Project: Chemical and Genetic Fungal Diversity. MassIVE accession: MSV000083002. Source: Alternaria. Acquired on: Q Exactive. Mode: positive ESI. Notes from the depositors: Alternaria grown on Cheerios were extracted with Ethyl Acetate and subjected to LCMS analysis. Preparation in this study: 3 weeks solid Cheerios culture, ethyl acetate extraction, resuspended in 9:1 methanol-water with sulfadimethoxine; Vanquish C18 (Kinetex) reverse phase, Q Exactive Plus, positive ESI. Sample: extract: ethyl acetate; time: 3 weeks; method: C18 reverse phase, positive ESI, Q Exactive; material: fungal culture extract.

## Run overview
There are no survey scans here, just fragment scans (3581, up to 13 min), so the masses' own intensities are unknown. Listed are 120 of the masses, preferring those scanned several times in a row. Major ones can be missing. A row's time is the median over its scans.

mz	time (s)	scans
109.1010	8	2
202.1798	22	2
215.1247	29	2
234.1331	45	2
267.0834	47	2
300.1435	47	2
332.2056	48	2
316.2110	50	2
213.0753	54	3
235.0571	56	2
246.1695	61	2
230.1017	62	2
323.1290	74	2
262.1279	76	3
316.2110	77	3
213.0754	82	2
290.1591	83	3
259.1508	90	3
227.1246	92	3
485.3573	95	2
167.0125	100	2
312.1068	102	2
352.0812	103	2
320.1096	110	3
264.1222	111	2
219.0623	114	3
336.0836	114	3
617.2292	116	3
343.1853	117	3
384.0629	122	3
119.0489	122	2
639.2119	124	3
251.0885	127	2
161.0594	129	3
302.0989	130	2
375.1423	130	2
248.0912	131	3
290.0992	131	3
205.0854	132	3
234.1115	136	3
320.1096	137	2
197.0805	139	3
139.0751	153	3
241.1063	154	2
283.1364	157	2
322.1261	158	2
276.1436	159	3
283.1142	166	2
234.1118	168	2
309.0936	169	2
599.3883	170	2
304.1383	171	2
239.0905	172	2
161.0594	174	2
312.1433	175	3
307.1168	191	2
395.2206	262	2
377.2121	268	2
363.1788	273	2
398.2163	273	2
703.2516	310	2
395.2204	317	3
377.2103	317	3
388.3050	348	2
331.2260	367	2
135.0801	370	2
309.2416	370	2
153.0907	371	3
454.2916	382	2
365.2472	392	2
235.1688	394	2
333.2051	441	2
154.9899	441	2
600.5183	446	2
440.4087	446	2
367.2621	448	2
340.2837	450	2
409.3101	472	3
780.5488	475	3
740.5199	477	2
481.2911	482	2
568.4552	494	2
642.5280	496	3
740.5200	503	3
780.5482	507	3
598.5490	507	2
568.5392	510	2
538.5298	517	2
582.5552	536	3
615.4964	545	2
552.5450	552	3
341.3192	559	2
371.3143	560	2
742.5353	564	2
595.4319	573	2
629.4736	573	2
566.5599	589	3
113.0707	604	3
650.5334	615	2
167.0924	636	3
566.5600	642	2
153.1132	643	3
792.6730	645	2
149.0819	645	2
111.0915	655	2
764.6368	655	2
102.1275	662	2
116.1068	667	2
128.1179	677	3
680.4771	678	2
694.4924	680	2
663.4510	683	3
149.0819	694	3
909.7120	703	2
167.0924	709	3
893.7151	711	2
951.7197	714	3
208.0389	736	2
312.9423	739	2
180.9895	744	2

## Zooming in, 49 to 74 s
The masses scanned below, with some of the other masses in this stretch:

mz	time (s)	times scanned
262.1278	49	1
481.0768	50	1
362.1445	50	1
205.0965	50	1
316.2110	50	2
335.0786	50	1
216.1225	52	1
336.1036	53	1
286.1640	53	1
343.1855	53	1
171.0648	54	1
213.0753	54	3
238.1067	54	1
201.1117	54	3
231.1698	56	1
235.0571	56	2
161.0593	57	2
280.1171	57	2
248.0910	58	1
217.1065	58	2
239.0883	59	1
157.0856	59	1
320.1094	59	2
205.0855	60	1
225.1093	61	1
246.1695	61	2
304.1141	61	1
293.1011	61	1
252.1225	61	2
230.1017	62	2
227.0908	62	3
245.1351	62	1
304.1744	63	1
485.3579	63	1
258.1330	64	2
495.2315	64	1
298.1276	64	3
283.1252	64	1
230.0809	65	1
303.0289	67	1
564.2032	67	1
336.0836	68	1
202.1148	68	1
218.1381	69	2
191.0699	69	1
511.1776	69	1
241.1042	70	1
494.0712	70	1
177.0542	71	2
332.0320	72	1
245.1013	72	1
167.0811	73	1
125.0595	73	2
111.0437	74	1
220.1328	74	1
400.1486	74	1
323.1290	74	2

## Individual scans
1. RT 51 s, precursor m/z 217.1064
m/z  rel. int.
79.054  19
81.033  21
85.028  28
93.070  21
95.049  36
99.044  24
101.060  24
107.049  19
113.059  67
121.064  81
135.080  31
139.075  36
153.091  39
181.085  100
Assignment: Composition C10H17O5+; not identified further.
Fragment ions:
  79.054 C6H7+
  81.033 C5H5O+
  85.028 C4H5O2+
  93.070 C7H9+
  95.049 C6H7O+
  99.044 C5H7O2+
  101.060 C5H9O2+
  107.049 C7H7O+
  113.059 C6H9O2+
  121.064 C8H9O+
  135.080 C9H11O+
  139.075 C8H11O2+
  153.091 C9H13O2+
  181.085 C10H13O3+

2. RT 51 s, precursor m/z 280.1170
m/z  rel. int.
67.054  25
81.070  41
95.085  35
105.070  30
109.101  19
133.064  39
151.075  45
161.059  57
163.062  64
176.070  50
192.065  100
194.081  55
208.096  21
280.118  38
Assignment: Best ion formula, uncertain: C14H18NO5+. This scan alone may not settle the call.
Fragment ions:
  67.054 C5H7+
  81.070 C6H9+
  95.085 C7H11+
  105.070 C8H9+
  109.101 C8H13+
  133.064 C9H9O+
  151.075 C9H11O2+
  161.059 C10H9O2+
  163.062 C9H9NO2+•
  176.070 C10H10NO2+
  192.065 C10H10NO3+
  194.081 C10H12NO3+
  208.096 C11H14NO3+
  280.118 precursor

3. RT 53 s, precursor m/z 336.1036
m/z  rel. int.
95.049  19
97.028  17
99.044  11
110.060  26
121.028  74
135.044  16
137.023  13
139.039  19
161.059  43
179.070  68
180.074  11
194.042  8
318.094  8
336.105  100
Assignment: Best ion formula, uncertain: C17H16F2NO4+.
Fragment ions:
  95.049 C6H7O+
  97.028 C5H5O2+
  99.044 C5H7O2+
  110.060 C6H8NO+
  121.028 C7H5O2+
  135.044 C8H7O2+
  139.039 C7H7O3+
  161.059 C10H9O2+
  179.070 C10H11O3+
  336.105 precursor

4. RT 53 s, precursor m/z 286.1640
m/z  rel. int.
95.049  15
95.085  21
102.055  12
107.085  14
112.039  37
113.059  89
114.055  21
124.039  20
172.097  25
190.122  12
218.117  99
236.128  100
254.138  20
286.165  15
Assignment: Likely formula C14H23NO5 ([M+H]+, ion C14H24NO5+).
Fragment ions:
  95.049 C6H7O+
  95.085 C7H11+
  102.055 C4H8NO2+
  107.085 C8H11+
  112.039 C5H6NO2+
  113.059 C6H9O2+
  114.055 C5H8NO2+
  124.039 C6H6NO2+
  172.097 C8H14NO3+
  190.122 C12H16NO+
  218.117 C13H16NO2+
  236.128 C13H18NO3+
  254.138 C13H20NO4+
  286.165 precursor

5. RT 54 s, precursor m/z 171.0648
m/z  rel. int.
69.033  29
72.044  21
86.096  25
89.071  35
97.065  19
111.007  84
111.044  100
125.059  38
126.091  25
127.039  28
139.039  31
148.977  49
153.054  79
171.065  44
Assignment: Ion C8H11O4+; neutral C8H10O4, RDBE 4; structure open.
Fragment ions:
  69.033 C4H5O+
  97.065 C6H9O+
  111.007 C5H3O3+
  111.044 C6H7O2+
  125.059 C7H9O2+
  127.039 C6H7O3+
  139.039 C7H7O3+
  153.054 C8H9O3+
  171.065 precursor

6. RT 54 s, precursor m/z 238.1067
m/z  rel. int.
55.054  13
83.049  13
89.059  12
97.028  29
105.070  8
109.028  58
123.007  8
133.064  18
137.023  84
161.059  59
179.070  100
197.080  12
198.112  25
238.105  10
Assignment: Composition C12H16NO4+; not identified further.
Fragment ions:
  55.054 C4H7+
  83.049 C5H7O+
  89.059 C4H9O2+
  97.028 C5H5O2+
  105.070 C8H9+
  109.028 C6H5O2+
  133.064 C9H9O+
  137.023 C7H5O3+
  161.059 C10H9O2+
  179.070 C10H11O3+
  197.080 C10H13O4+
  238.105 precursor

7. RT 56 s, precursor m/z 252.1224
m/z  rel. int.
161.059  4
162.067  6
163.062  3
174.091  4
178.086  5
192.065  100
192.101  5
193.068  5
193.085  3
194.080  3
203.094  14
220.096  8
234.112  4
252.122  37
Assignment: Composition C13H18NO4+; not identified further.
Fragment ions:
  178.086 C10H12NO2+
  192.065 C10H10NO3+
  192.101 C11H14NO2+
  203.094 C12H13NO2+•
  220.096 C12H14NO3+
  252.122 precursor

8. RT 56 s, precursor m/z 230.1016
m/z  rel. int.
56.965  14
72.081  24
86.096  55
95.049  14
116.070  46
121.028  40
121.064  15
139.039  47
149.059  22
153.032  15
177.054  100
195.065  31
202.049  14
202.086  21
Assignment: Composition C10H16NO5+; not identified further.
Fragment ions:
  95.049 C6H7O+
  121.028 C7H5O2+
  121.064 C8H9O+
  139.039 C7H7O3+
  149.059 C9H9O2+
  177.054 C10H9O3+
  195.065 C10H11O4+

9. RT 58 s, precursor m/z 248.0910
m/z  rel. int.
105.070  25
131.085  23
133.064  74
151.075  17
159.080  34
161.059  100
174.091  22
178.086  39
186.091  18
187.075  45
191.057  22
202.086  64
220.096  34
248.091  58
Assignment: Composition C13H14NO4+; not identified further.
Fragment ions:
  105.070 C8H9+
  131.085 C10H11+
  133.064 C9H9O+
  151.075 C9H11O2+
  159.080 C11H11O+
  161.059 C10H9O2+
  174.091 C11H12NO+
  178.086 C10H12NO2+
  186.091 C12H12NO+
  187.075 C12H11O2+
  191.057 C10H9NO3+•
  202.086 C12H12NO2+
  220.096 C12H14NO3+
  248.091 precursor

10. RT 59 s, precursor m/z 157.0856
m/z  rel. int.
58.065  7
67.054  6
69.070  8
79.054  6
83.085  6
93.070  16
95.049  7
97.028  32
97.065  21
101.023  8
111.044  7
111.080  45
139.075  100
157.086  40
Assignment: Likely formula C8H12O3 ([M+H]+, ion C8H13O3+).
Fragment ions:
  67.054 C5H7+
  69.070 C5H9+
  79.054 C6H7+
  83.085 C6H11+
  93.070 C7H9+
  95.049 C6H7O+
  97.028 C5H5O2+
  97.065 C6H9O+
  101.023 C4H5O3+
  111.044 C6H7O2+
  111.080 C7H11O+
  139.075 C8H11O2+
  157.086 precursor
Possible structures for C8H12O3 [M+H]+ (probability):
  5-(3-oxobutyl)oxolan-2-one, CC(=O)CCC1CCC(=O)O1 (0.15)
  6-(2-oxopropyl)oxan-2-one, CC(=O)CC1CCCC(=O)O1 (0.06)
  not listed (0.79)

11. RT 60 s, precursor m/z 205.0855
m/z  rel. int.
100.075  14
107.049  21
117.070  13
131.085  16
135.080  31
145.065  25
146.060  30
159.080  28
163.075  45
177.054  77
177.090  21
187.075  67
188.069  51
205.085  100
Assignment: Composition C12H13O3+; not identified further.
Fragment ions:
  107.049 C7H7O+
  117.070 C9H9+
  131.085 C10H11+
  135.080 C9H11O+
  145.065 C10H9O+
  159.080 C11H11O+
  163.075 C10H11O2+
  177.054 C10H9O3+
  177.090 C11H13O2+
  187.075 C12H11O2+
  205.085 precursor

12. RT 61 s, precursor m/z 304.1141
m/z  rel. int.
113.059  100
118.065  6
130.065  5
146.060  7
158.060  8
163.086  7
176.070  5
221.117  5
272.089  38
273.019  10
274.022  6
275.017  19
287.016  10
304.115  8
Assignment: Best ion formula, uncertain: C14H19NNaO5+.
Fragment ions:
  113.059 C6H9O2+
  118.065 C8H8N+
  130.065 C9H8N+
  146.060 C9H8NO+
  158.060 C10H8NO+
  176.070 C10H10NO2+
  221.117 C13H17O3+
  272.089 C13H15NNaO4+
  304.115 precursor

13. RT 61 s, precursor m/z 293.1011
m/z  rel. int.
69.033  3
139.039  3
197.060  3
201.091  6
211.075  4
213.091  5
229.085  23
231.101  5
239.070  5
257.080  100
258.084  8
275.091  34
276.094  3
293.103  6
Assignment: [M+H]+ of C15H16O6. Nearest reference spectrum Altenuene, COc1cc(O)c2c(c1)C1=CC(O)C(O)CC1(C)OC2=O; the fit is partial, so an isomer is as likely. Belongs to Benzopyrans.
Fragment ions:
  69.033 C4H5O+
  213.091 C14H13O2+
  229.085 C14H13O3+
  231.101 C14H15O3+
  239.070 C15H11O3+
  257.080 C15H13O4+
  275.091 C15H15O5+
  293.103 precursor

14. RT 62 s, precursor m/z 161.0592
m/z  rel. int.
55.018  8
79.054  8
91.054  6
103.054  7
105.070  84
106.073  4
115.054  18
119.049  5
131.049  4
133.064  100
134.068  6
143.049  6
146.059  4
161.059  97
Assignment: Composition C10H9O2+; not identified further.
Fragment ions:
  55.018 C3H3O+
  79.054 C6H7+
  91.054 C7H7+
  103.054 C8H7+
  105.070 C8H9+
  115.054 C9H7+
  119.049 C8H7O+
  133.064 C9H9O+
  143.049 C10H7O+
  161.059 precursor

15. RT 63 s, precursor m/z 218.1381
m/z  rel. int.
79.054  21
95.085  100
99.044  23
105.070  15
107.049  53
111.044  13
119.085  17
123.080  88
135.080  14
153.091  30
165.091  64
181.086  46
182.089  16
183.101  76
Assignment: Likely formula C10H16O4 ([M+NH4]+, ion C10H20NO4+).
Fragment ions:
  79.054 C6H7+
  95.085 C7H11+
  99.044 C5H7O2+
  105.070 C8H9+
  107.049 C7H7O+
  111.044 C6H7O2+
  119.085 C9H11+
  123.080 C8H11O+
  135.080 C9H11O+
  153.091 C9H13O2+
  165.091 C10H13O2+
  183.101 C10H15O3+

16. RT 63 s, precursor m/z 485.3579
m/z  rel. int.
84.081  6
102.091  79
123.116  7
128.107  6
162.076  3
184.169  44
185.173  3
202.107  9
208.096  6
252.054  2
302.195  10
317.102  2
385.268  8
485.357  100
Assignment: Likely formula C26H48N2O6 ([M+H]+, ion C26H49N2O6+).
Fragment ions:
  84.081 C5H10N+
  102.091 C5H12NO+
  123.116 C9H15+
  128.107 C7H14NO+
  184.169 C11H22NO+
  202.107 C9H16NO4+
  208.096 C11H14NO3+
  302.195 C15H28NO5+
  385.268 C20H37N2O5+
  485.357 precursor
Possible structures for C26H48N2O6 [M+H]+ (probability):
  CC1(C)CC(OC(=O)CCC(=O)OC2CC(C)(C)N(CCO)C(C)(C)C2)CC(C)(C)N1CCO (0.49)
  CCON1C(C)(C)CC(OC(=O)CCC(=O)OC2CC(C)(C)N(OCC)C(C)(C)C2)CC1(C)C (0.05)
  not listed (0.46)

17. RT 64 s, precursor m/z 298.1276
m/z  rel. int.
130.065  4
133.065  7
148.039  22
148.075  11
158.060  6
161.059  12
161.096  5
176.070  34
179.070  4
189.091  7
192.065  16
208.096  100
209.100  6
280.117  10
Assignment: Tentatively Triticone E, CCC=C1C=CC(=O)C(O)C12C(=O)N(OC)C(C)(O)C2O (C14H19NO6, [M+H]+).
Fragment ions:
  130.065 C9H8N+
  133.065 C9H9O+
  148.039 C8H6NO2+
  148.075 C9H10NO+
  158.060 C10H8NO+
  161.059 C10H9O2+
  161.096 C11H13O+
  176.070 C10H10NO2+
  179.070 C10H11O3+
  189.091 C12H13O2+
  192.065 C10H10NO3+
  208.096 C11H14NO3+
  280.117 C14H18NO5+
Possible structures for C14H19NO6 [M+H]+ (probability):
  Triticone E, CCC=C1C=CC(=O)C(O)C12C(=O)N(OC)C(C)(O)C2O (0.53)
  not listed (0.47)

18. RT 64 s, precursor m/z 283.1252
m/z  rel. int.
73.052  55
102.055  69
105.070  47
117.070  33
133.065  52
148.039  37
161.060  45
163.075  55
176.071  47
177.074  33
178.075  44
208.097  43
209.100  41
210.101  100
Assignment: By mass alone: 117.070 C9H9+, 105.070 C8H9+, 102.055 C4H8NO2+.

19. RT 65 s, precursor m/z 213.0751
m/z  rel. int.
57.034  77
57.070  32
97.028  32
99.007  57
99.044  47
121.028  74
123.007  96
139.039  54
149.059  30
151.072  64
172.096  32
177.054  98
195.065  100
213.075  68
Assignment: Likely formula C10H12O5 ([M+H]+, ion C10H13O5+).
Fragment ions:
  57.034 C3H5O+
  57.070 C4H9+
  97.028 C5H5O2+
  99.007 C4H3O3+
  99.044 C5H7O2+
  121.028 C7H5O2+
  139.039 C7H7O3+
  149.059 C9H9O2+
  177.054 C10H9O3+
  195.065 C10H11O4+
  213.075 precursor

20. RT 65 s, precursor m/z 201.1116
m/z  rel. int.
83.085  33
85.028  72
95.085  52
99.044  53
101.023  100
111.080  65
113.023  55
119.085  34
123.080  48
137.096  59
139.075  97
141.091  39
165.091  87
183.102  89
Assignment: Composition C10H17O4+; not identified further.
Fragment ions:
  83.085 C6H11+
  85.028 C4H5O2+
  95.085 C7H11+
  99.044 C5H7O2+
  101.023 C4H5O3+
  111.080 C7H11O+
  113.023 C5H5O3+
  119.085 C9H11+
  123.080 C8H11O+
  137.096 C9H13O+
  139.075 C8H11O2+
  141.091 C8H13O2+
  165.091 C10H13O2+
  183.102 C10H15O3+

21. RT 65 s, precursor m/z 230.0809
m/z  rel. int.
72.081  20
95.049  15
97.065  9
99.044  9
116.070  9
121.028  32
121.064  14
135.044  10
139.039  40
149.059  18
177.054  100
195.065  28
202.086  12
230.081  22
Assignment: Best ion formula, uncertain: C13H12NO3+. May be an in-source fragment.
Fragment ions:
  95.049 C6H7O+
  99.044 C5H7O2+
  121.028 C7H5O2+
  121.064 C8H9O+
  135.044 C8H7O2+
  139.039 C7H7O3+
  149.059 C9H9O2+
  177.054 C10H9O3+
  202.086 C12H12NO2+
  230.081 precursor

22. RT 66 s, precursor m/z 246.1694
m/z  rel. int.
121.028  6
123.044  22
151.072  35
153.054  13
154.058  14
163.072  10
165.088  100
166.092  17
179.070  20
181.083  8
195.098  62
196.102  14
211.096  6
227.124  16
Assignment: Best ion formula, uncertain: C12H24NO4+. This scan alone may not settle the call. Some main peaks are unassigned, so the spectrum may be mixed.

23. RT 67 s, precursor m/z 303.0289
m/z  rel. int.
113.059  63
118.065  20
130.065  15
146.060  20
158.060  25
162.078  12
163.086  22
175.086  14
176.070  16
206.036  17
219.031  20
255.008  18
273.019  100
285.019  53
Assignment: Likely formula C12H12Cl2N2O3 ([M+H]+, ion C12H13Cl2N2O3+).
Fragment ions:
  113.059 C6H9O2+
  118.065 C8H8N+
  130.065 C9H8N+
  146.060 C9H8NO+
  158.060 C10H8NO+
  162.078 C9H10N2O+•
  163.086 C9H11N2O+
  175.086 C10H11N2O+
  176.070 C10H10NO2+
  206.036 C11H9ClNO+
  219.031 C11H8ClN2O+
  255.008 C11H9Cl2N2O+
  273.019 C11H11Cl2N2O2+
  285.019 C12H11Cl2N2O2+

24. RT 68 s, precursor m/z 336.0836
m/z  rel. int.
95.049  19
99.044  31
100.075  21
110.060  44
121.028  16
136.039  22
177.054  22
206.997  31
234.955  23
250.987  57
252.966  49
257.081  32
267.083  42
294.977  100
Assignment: By mass alone: 110.060 C6H8NO+, 100.075 C5H10NO+, 99.044 C5H7O2+, 95.049 C6H7O+.

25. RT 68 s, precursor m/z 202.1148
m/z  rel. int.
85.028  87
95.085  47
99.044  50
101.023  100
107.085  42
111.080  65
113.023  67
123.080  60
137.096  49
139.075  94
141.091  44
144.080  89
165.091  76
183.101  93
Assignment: Best ion formula, uncertain: C10H17O4+. What was isolated is the M+1 isotope of that ion.

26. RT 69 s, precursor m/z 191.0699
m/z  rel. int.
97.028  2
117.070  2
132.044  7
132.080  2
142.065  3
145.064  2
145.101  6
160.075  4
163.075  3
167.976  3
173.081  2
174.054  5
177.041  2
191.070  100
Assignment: Composition C11H11O3+; not identified further. This scan alone may not settle the call.

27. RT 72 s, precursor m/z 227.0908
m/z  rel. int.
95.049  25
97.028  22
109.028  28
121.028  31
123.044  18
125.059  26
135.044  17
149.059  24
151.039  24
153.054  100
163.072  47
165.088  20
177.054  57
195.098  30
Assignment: Likely formula C11H14O5 ([M+H]+, ion C11H15O5+).
Fragment ions:
  95.049 C6H7O+
  97.028 C5H5O2+
  109.028 C6H5O2+
  121.028 C7H5O2+
  123.044 C7H7O2+
  125.059 C7H9O2+
  135.044 C8H7O2+
  149.059 C9H9O2+
  151.039 C8H7O3+
  153.054 C8H9O3+
  177.054 C10H9O3+
Possible structures for C11H14O5 [M+H]+ (probability):
  Sarracenin, COC(=O)C1=COC2OC3CC1C2C(C)O3 (0.10)
  COC(=O)C1=COC(C)C2COC(=O)CC12 (0.06)
  COC(=O)C1=COC2OC3OC(C)CC2C13 (0.04)
  not listed (0.80)

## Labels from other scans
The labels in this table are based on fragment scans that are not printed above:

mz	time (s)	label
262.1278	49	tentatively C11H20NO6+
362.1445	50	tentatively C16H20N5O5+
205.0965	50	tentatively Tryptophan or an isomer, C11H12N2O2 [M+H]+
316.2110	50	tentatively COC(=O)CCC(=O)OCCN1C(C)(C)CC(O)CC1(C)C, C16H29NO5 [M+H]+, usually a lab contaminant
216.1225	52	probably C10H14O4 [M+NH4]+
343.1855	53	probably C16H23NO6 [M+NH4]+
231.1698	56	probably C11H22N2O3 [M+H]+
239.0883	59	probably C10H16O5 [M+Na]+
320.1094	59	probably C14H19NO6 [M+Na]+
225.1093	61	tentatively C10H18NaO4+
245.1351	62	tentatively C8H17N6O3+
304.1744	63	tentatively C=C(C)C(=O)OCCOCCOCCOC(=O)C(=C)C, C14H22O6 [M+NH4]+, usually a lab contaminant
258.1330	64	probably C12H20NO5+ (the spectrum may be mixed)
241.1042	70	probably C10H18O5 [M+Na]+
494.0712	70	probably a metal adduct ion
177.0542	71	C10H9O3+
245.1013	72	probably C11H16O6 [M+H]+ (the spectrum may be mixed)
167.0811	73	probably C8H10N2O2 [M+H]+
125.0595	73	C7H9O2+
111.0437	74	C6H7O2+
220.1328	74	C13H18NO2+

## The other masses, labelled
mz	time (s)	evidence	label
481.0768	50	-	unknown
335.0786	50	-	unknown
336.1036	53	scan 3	tentatively C17H16F2NO4+
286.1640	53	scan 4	probably C14H23NO5 [M+H]+
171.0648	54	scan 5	C8H11O4+
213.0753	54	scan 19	probably C10H12O5 [M+H]+
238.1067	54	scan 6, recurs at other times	C12H16NO4+ (perhaps background, or a peak's tail)
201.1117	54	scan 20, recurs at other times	C10H17O4+ (perhaps background, or a peak's tail)
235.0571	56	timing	probably [M+Na]+ of the molecule that gives 213.0753 (C10H12O5)
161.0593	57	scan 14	C10H9O2+
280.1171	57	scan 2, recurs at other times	tentatively C14H18NO5+ (perhaps background, or a peak's tail)
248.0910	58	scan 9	C13H14NO4+
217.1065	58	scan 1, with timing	probably [M+H]+ of the molecule that gives 239.0883 (C10H16O5)
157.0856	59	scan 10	probably C8H12O3 [M+H]+
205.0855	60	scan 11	C12H13O3+
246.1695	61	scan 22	tentatively C12H24NO4+ (the spectrum may be mixed)
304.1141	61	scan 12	tentatively C14H19NNaO5+
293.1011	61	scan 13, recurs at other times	tentatively Altenuene or an isomer, C15H16O6 [M+H]+ (perhaps background, or a peak's tail)
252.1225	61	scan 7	C13H18NO4+
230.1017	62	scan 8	C10H16NO5+
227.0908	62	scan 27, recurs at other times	probably C11H14O5 [M+H]+ (perhaps background, or a peak's tail)
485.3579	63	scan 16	probably C26H48N2O6 [M+H]+
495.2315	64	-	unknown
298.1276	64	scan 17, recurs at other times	tentatively Triticone E, C14H19NO6 [M+H]+ (perhaps background, or a peak's tail)
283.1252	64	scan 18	unknown
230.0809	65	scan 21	tentatively C13H12NO3+
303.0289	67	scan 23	probably C12H12Cl2N2O3 [M+H]+
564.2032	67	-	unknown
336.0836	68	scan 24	unknown
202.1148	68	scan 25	perhaps an isotope peak of C10H17O4+
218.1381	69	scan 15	probably C10H16O4 [M+NH4]+
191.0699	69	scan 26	probably C11H11O3+
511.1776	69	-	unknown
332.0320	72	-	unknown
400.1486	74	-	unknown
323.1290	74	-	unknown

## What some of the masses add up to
- At 54 s, 2 masses probably come from one molecule, C10H12O5: 213.0753 [M+H]+ and 235.0571 [M+Na]+.
- At 59 s, 2 masses probably come from one molecule, C10H16O5: 239.0883 [M+Na]+ and 217.1065 [M+H]+.